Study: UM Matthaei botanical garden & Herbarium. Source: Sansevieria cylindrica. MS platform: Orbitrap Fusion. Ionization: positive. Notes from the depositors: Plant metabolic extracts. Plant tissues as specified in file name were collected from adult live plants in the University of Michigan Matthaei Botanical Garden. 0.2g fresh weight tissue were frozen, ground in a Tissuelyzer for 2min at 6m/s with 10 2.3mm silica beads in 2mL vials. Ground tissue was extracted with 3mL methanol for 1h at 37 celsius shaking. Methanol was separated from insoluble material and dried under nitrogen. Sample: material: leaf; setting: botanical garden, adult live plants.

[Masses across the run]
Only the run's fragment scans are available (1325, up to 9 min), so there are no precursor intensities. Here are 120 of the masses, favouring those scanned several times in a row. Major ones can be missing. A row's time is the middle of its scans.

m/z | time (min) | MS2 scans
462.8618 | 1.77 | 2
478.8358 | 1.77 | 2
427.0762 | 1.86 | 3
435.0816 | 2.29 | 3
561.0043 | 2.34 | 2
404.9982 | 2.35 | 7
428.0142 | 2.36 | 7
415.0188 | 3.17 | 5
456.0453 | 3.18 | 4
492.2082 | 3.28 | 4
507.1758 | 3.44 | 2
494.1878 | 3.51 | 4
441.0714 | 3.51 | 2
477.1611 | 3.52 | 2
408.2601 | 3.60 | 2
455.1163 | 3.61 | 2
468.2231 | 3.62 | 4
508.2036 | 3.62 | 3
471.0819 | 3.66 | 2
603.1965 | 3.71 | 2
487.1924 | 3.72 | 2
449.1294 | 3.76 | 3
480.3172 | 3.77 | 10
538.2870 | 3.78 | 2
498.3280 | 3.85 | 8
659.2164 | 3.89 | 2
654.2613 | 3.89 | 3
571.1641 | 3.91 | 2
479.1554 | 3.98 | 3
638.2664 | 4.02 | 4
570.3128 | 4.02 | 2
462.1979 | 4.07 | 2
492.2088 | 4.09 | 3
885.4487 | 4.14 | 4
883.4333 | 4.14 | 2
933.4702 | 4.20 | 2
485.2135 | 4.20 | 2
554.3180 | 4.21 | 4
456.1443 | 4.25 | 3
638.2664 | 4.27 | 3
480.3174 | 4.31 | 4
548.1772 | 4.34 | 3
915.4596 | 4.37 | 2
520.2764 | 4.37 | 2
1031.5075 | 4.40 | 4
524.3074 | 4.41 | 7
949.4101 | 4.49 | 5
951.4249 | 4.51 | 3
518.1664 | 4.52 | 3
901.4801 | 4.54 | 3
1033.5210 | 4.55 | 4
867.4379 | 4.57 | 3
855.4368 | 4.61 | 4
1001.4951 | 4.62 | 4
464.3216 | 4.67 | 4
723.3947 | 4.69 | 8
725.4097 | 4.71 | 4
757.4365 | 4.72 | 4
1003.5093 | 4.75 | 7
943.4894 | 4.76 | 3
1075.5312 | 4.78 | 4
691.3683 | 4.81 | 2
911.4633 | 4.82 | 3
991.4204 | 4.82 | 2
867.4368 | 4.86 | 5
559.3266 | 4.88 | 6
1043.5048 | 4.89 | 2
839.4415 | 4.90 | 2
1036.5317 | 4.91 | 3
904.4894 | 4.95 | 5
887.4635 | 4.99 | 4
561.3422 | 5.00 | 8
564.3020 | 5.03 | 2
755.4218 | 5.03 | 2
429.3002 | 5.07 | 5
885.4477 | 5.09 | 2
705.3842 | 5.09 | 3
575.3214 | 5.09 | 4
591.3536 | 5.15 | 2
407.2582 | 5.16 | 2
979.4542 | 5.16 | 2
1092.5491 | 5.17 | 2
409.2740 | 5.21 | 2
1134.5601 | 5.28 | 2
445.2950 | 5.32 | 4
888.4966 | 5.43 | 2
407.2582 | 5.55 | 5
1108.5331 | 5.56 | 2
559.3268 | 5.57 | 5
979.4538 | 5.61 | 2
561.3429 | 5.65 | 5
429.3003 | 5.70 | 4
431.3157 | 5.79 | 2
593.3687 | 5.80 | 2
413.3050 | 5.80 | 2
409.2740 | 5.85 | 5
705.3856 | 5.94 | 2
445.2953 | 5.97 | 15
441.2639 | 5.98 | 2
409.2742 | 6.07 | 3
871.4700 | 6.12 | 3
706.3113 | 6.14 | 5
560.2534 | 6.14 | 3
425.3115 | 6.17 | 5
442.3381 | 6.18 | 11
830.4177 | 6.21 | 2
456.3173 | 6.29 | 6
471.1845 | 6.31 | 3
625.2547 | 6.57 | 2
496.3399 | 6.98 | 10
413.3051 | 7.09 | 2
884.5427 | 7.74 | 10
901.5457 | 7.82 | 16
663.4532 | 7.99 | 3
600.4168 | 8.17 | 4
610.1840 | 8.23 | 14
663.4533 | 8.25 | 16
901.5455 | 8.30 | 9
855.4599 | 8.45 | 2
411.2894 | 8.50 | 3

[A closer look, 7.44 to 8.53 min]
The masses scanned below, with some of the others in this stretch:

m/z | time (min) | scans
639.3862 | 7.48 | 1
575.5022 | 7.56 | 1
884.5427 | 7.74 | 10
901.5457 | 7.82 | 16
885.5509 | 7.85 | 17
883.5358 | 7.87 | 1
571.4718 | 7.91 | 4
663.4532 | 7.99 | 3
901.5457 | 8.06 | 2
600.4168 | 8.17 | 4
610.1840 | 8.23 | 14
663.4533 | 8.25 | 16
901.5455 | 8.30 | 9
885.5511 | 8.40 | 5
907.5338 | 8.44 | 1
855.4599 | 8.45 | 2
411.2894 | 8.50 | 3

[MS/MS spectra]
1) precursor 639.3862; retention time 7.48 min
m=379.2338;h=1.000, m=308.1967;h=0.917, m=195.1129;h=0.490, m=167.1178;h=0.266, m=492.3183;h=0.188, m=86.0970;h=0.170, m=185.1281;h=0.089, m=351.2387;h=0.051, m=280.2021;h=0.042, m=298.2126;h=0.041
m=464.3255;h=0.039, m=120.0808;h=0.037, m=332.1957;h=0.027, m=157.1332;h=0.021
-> Ion formula probably C34H51N6O6+. Likely class: Carboxylic acids and derivatives.
Peak assignments: 86.0970 C5H12N+; 167.1178 C9H15N2O+; 185.1281 C9H17N2O2+; 195.1129 C10H15N2O2+; 280.2021 C15H26N3O2+; 298.2126 C15H28N3O3+; 308.1967 C16H26N3O3+; 351.2387 C18H31N4O3+; 379.2338 C19H31N4O4+; 492.3183 C25H42N5O5+

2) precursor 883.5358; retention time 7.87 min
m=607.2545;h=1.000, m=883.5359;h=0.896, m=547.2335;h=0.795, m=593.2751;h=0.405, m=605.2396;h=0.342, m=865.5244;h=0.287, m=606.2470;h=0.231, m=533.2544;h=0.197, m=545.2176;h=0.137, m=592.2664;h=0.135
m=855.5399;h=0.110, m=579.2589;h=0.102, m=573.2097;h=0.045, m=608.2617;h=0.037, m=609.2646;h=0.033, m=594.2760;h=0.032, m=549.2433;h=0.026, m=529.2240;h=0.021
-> Ion C55H71N4O6+, likely [M+H]+ of C55H70N4O6; structure open. Likely class: Tetrapyrroles and derivatives.
Peak assignments: 533.2544 C33H33N4O3+; 545.2176 C33H29N4O4+; 547.2335 C33H31N4O4+; 579.2589 C34H35N4O5+; 592.2664 C35H36N4O5+•; 593.2751 C35H37N4O5+; 605.2396 C35H33N4O6+; 606.2470 C35H34N4O6+•; 607.2545 C35H35N4O6+; 855.5399 C54H71N4O5+ (CO lost); 865.5244 C55H69N4O5+ (H2O lost); 883.5359 C55H71N4O6+ precursor
Chance of each structure for C55H70N4O6 [M+H]+: C=CC1=C(C)C2=NC1=CC1=NC(=C(CC)C1=CO)C=C1N=C3C(=C1C)C(=O)C(C(=O)OC)C3=C1NC(=C2)C(C)C1CCC(=O)OCC=C(C)CCCC(C)CCCC1(C)CCC1C(C)C: 8%; C=Cc1c(C)c2cc3nc(c4c5[nH]c(cc6nc(cc1[nH]2)C(C=O)=C6CC)c(C)c5C(=O)C4C(=O)OC)C(CCC(=O)OCC=C(C)CCCC(C)CCCC(C)CCC=C(C)C)C3C (in silico): 3%; C=CC1=C(C)C2=NC1=CC1=NC(=CC3=NC4=C(C5=NC(=C2)C(C)C5CCC(=O)OCC=C(C)CCCC(C)CCCC(C)CCC=C(C)C)C(O)(C(=O)OC)C(=O)C4=C3C)C(CC)=C1C (in silico): 3%; not listed: 86%

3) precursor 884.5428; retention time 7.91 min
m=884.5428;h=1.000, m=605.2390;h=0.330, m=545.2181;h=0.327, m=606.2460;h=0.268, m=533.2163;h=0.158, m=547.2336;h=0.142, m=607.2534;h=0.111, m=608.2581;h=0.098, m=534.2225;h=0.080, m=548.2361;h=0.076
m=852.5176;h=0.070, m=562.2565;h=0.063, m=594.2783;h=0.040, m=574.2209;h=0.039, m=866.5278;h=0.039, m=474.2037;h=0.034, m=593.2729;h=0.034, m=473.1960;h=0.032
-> Ion formula probably C55H71N4O6+. What was isolated is the M+1 isotope of that ion.

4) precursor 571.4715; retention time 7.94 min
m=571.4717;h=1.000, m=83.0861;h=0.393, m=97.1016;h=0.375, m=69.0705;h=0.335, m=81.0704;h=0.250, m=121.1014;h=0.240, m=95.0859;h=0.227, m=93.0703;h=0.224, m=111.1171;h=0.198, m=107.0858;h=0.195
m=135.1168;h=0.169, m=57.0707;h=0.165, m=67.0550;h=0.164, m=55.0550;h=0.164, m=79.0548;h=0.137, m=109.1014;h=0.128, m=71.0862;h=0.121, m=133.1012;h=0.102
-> Ion formula probably C37H63O4+.
Peak assignments: 55.0550 C4H7+; 57.0707 C4H9+; 67.0550 C5H7+; 69.0705 C5H9+; 71.0862 C5H11+; 79.0548 C6H7+; 81.0704 C6H9+; 83.0861 C6H11+; 93.0703 C7H9+; 95.0859 C7H11+; 97.1016 C7H13+; 107.0858 C8H11+; 109.1014 C8H13+; 111.1171 C8H15+; 121.1014 C9H13+; 133.1012 C10H13+; 135.1168 C10H15+; 571.4717 C37H63O4+ precursor

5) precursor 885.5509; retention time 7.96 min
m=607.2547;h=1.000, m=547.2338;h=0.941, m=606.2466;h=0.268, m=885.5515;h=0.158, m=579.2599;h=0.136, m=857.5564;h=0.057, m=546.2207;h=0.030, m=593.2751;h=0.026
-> [M+H]+ of C55H72N4O6; a weak lead is Pheophytin-b, C=Cc1c(C)c2cc3nc(c4c5[nH]c(cc6nc(cc1[nH]2)C(C=O)=C6CC)c(C)c5C(=O)C4C(=O)OC)C(CCC(=O)OCC=C(C)CCCC(C)CCCC(C)CCCC(C)C)C3C or something close to it. Likely class: Tetrapyrroles and derivatives.
Peak assignments: 547.2338 C33H31N4O4+; 579.2599 C34H35N4O5+; 606.2466 C35H34N4O6+•; 607.2547 C35H35N4O6+; 857.5564 C54H73N4O5+ (CO lost); 885.5515 C55H73N4O6+ precursor

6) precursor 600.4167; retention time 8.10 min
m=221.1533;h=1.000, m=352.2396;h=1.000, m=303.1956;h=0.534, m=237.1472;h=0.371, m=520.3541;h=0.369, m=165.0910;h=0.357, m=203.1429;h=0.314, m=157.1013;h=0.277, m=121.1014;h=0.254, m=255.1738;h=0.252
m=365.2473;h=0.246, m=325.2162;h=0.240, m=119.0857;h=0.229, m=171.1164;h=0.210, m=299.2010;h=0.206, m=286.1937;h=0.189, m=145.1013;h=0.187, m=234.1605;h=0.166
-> Small ions: 171.1164 C13H15+, 157.1013 C12H13+, 145.1013 C11H13+, 121.1014 C9H13+, 119.0857 C9H11+.

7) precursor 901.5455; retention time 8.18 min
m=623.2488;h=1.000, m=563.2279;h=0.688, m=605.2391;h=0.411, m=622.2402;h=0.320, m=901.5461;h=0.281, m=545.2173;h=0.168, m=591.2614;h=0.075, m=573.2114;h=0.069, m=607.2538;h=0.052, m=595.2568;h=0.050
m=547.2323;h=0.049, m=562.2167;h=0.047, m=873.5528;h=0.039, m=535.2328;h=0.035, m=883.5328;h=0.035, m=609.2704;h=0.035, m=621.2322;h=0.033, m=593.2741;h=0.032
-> Ion formula probably C55H73N4O7+.
Peak assignments: 545.2173 C33H29N4O4+; 563.2279 C33H31N4O5+; 573.2114 C34H29N4O5+; 591.2614 C35H35N4O5+; 595.2568 C34H35N4O6+; 605.2391 C35H33N4O6+; 607.2538 C35H35N4O6+; 622.2402 C35H34N4O7+•; 623.2488 C35H35N4O7+; 901.5461 C55H73N4O7+ precursor
Chance of each structure for C55H72N4O7 [M+H]+: C=CC1=C(C)C2=NC1=CC1=NC(=C(CC)C1=CO)C=c1[nH]c3c(c1C)C(=O)C(O)(C(=O)OC)C=3C1=NC(=C2)C(C)C1CCC(=O)OCC=C(C)CCCC(C)CCCC(C)CCCC(C)C: 50%; not listed: 50%

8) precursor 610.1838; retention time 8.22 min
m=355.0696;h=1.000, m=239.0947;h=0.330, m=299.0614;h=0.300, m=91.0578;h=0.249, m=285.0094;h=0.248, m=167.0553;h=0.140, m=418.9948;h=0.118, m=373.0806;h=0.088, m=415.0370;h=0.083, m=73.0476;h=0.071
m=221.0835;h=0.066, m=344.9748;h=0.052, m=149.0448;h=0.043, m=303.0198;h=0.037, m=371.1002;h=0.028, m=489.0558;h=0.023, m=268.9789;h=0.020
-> Reads as siloxane background ion.

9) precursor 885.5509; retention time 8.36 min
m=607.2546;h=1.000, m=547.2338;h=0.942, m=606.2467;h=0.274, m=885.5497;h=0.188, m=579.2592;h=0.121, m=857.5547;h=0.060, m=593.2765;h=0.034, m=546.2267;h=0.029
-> [M+H]+ of C55H72N4O6; a weak lead is Pheophytin-b, C=Cc1c(C)c2cc3nc(c4c5[nH]c(cc6nc(cc1[nH]2)C(C=O)=C6CC)c(C)c5C(=O)C4C(=O)OC)C(CCC(=O)OCC=C(C)CCCC(C)CCCC(C)CCCC(C)C)C3C or something close to it. Likely class: Tetrapyrroles and derivatives.
Peak assignments: 547.2338 C33H31N4O4+; 579.2592 C34H35N4O5+; 606.2467 C35H34N4O6+•; 607.2546 C35H35N4O6+; 857.5547 C54H73N4O5+ (CO lost); 885.5497 C55H73N4O6+ precursor

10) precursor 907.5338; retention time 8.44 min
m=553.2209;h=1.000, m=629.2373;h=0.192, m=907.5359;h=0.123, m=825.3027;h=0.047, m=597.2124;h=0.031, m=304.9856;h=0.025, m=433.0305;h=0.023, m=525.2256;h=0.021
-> Ion formula probably C55H72N4NaO6+.

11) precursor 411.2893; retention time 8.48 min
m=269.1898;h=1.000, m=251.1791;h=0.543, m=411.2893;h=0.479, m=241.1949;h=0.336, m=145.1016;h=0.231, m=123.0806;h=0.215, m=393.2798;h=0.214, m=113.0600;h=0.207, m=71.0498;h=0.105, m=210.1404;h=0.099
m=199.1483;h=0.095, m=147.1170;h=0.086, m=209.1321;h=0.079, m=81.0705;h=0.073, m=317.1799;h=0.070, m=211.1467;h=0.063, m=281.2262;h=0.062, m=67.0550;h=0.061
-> Ion formula C27H39O3+; adduct and structure open.
Peak assignments: 67.0550 C5H7+; 71.0498 C4H7O+; 81.0705 C6H9+; 113.0600 C6H9O2+; 123.0806 C8H11O+; 145.1016 C11H13+; 147.1170 C11H15+; 199.1483 C15H19+; 209.1321 C16H17+; 241.1949 C18H25+; 251.1791 C19H23+; 269.1898 C19H25O+; 281.2262 C21H29+; 393.2798 C27H37O2+ (H2O lost); 411.2893 C27H39O3+ precursor

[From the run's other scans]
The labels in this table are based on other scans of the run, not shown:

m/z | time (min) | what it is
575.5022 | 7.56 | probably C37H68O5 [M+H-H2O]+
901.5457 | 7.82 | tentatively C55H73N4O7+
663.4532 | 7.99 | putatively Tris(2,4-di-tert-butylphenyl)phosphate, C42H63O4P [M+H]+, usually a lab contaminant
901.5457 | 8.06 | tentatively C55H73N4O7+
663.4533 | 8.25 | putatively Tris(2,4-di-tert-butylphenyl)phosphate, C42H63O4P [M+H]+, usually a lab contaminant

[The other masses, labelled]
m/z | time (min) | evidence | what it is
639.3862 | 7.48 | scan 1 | tentatively C34H51N6O6+
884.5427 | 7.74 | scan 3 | perhaps an isotope peak of C55H71N4O6+
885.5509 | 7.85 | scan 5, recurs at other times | tentatively Pheophytin-b or an isomer, C55H72N4O6 [M+H]+ (perhaps background, or a peak's tail)
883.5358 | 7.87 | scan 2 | probably C55H70N4O6 [M+H]+
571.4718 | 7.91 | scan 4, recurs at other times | tentatively C37H63O4+ (perhaps background, or a peak's tail)
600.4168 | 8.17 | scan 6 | not assigned
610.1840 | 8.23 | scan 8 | probably a siloxane background ion
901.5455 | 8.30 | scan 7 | tentatively C55H73N4O7+
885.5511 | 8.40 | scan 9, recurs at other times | tentatively Pheophytin-b or an isomer, C55H72N4O6 [M+H]+ (perhaps background, or a peak's tail)
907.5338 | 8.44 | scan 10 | tentatively C55H72N4NaO6+
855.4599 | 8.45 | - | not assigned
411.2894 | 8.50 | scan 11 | C27H39O3+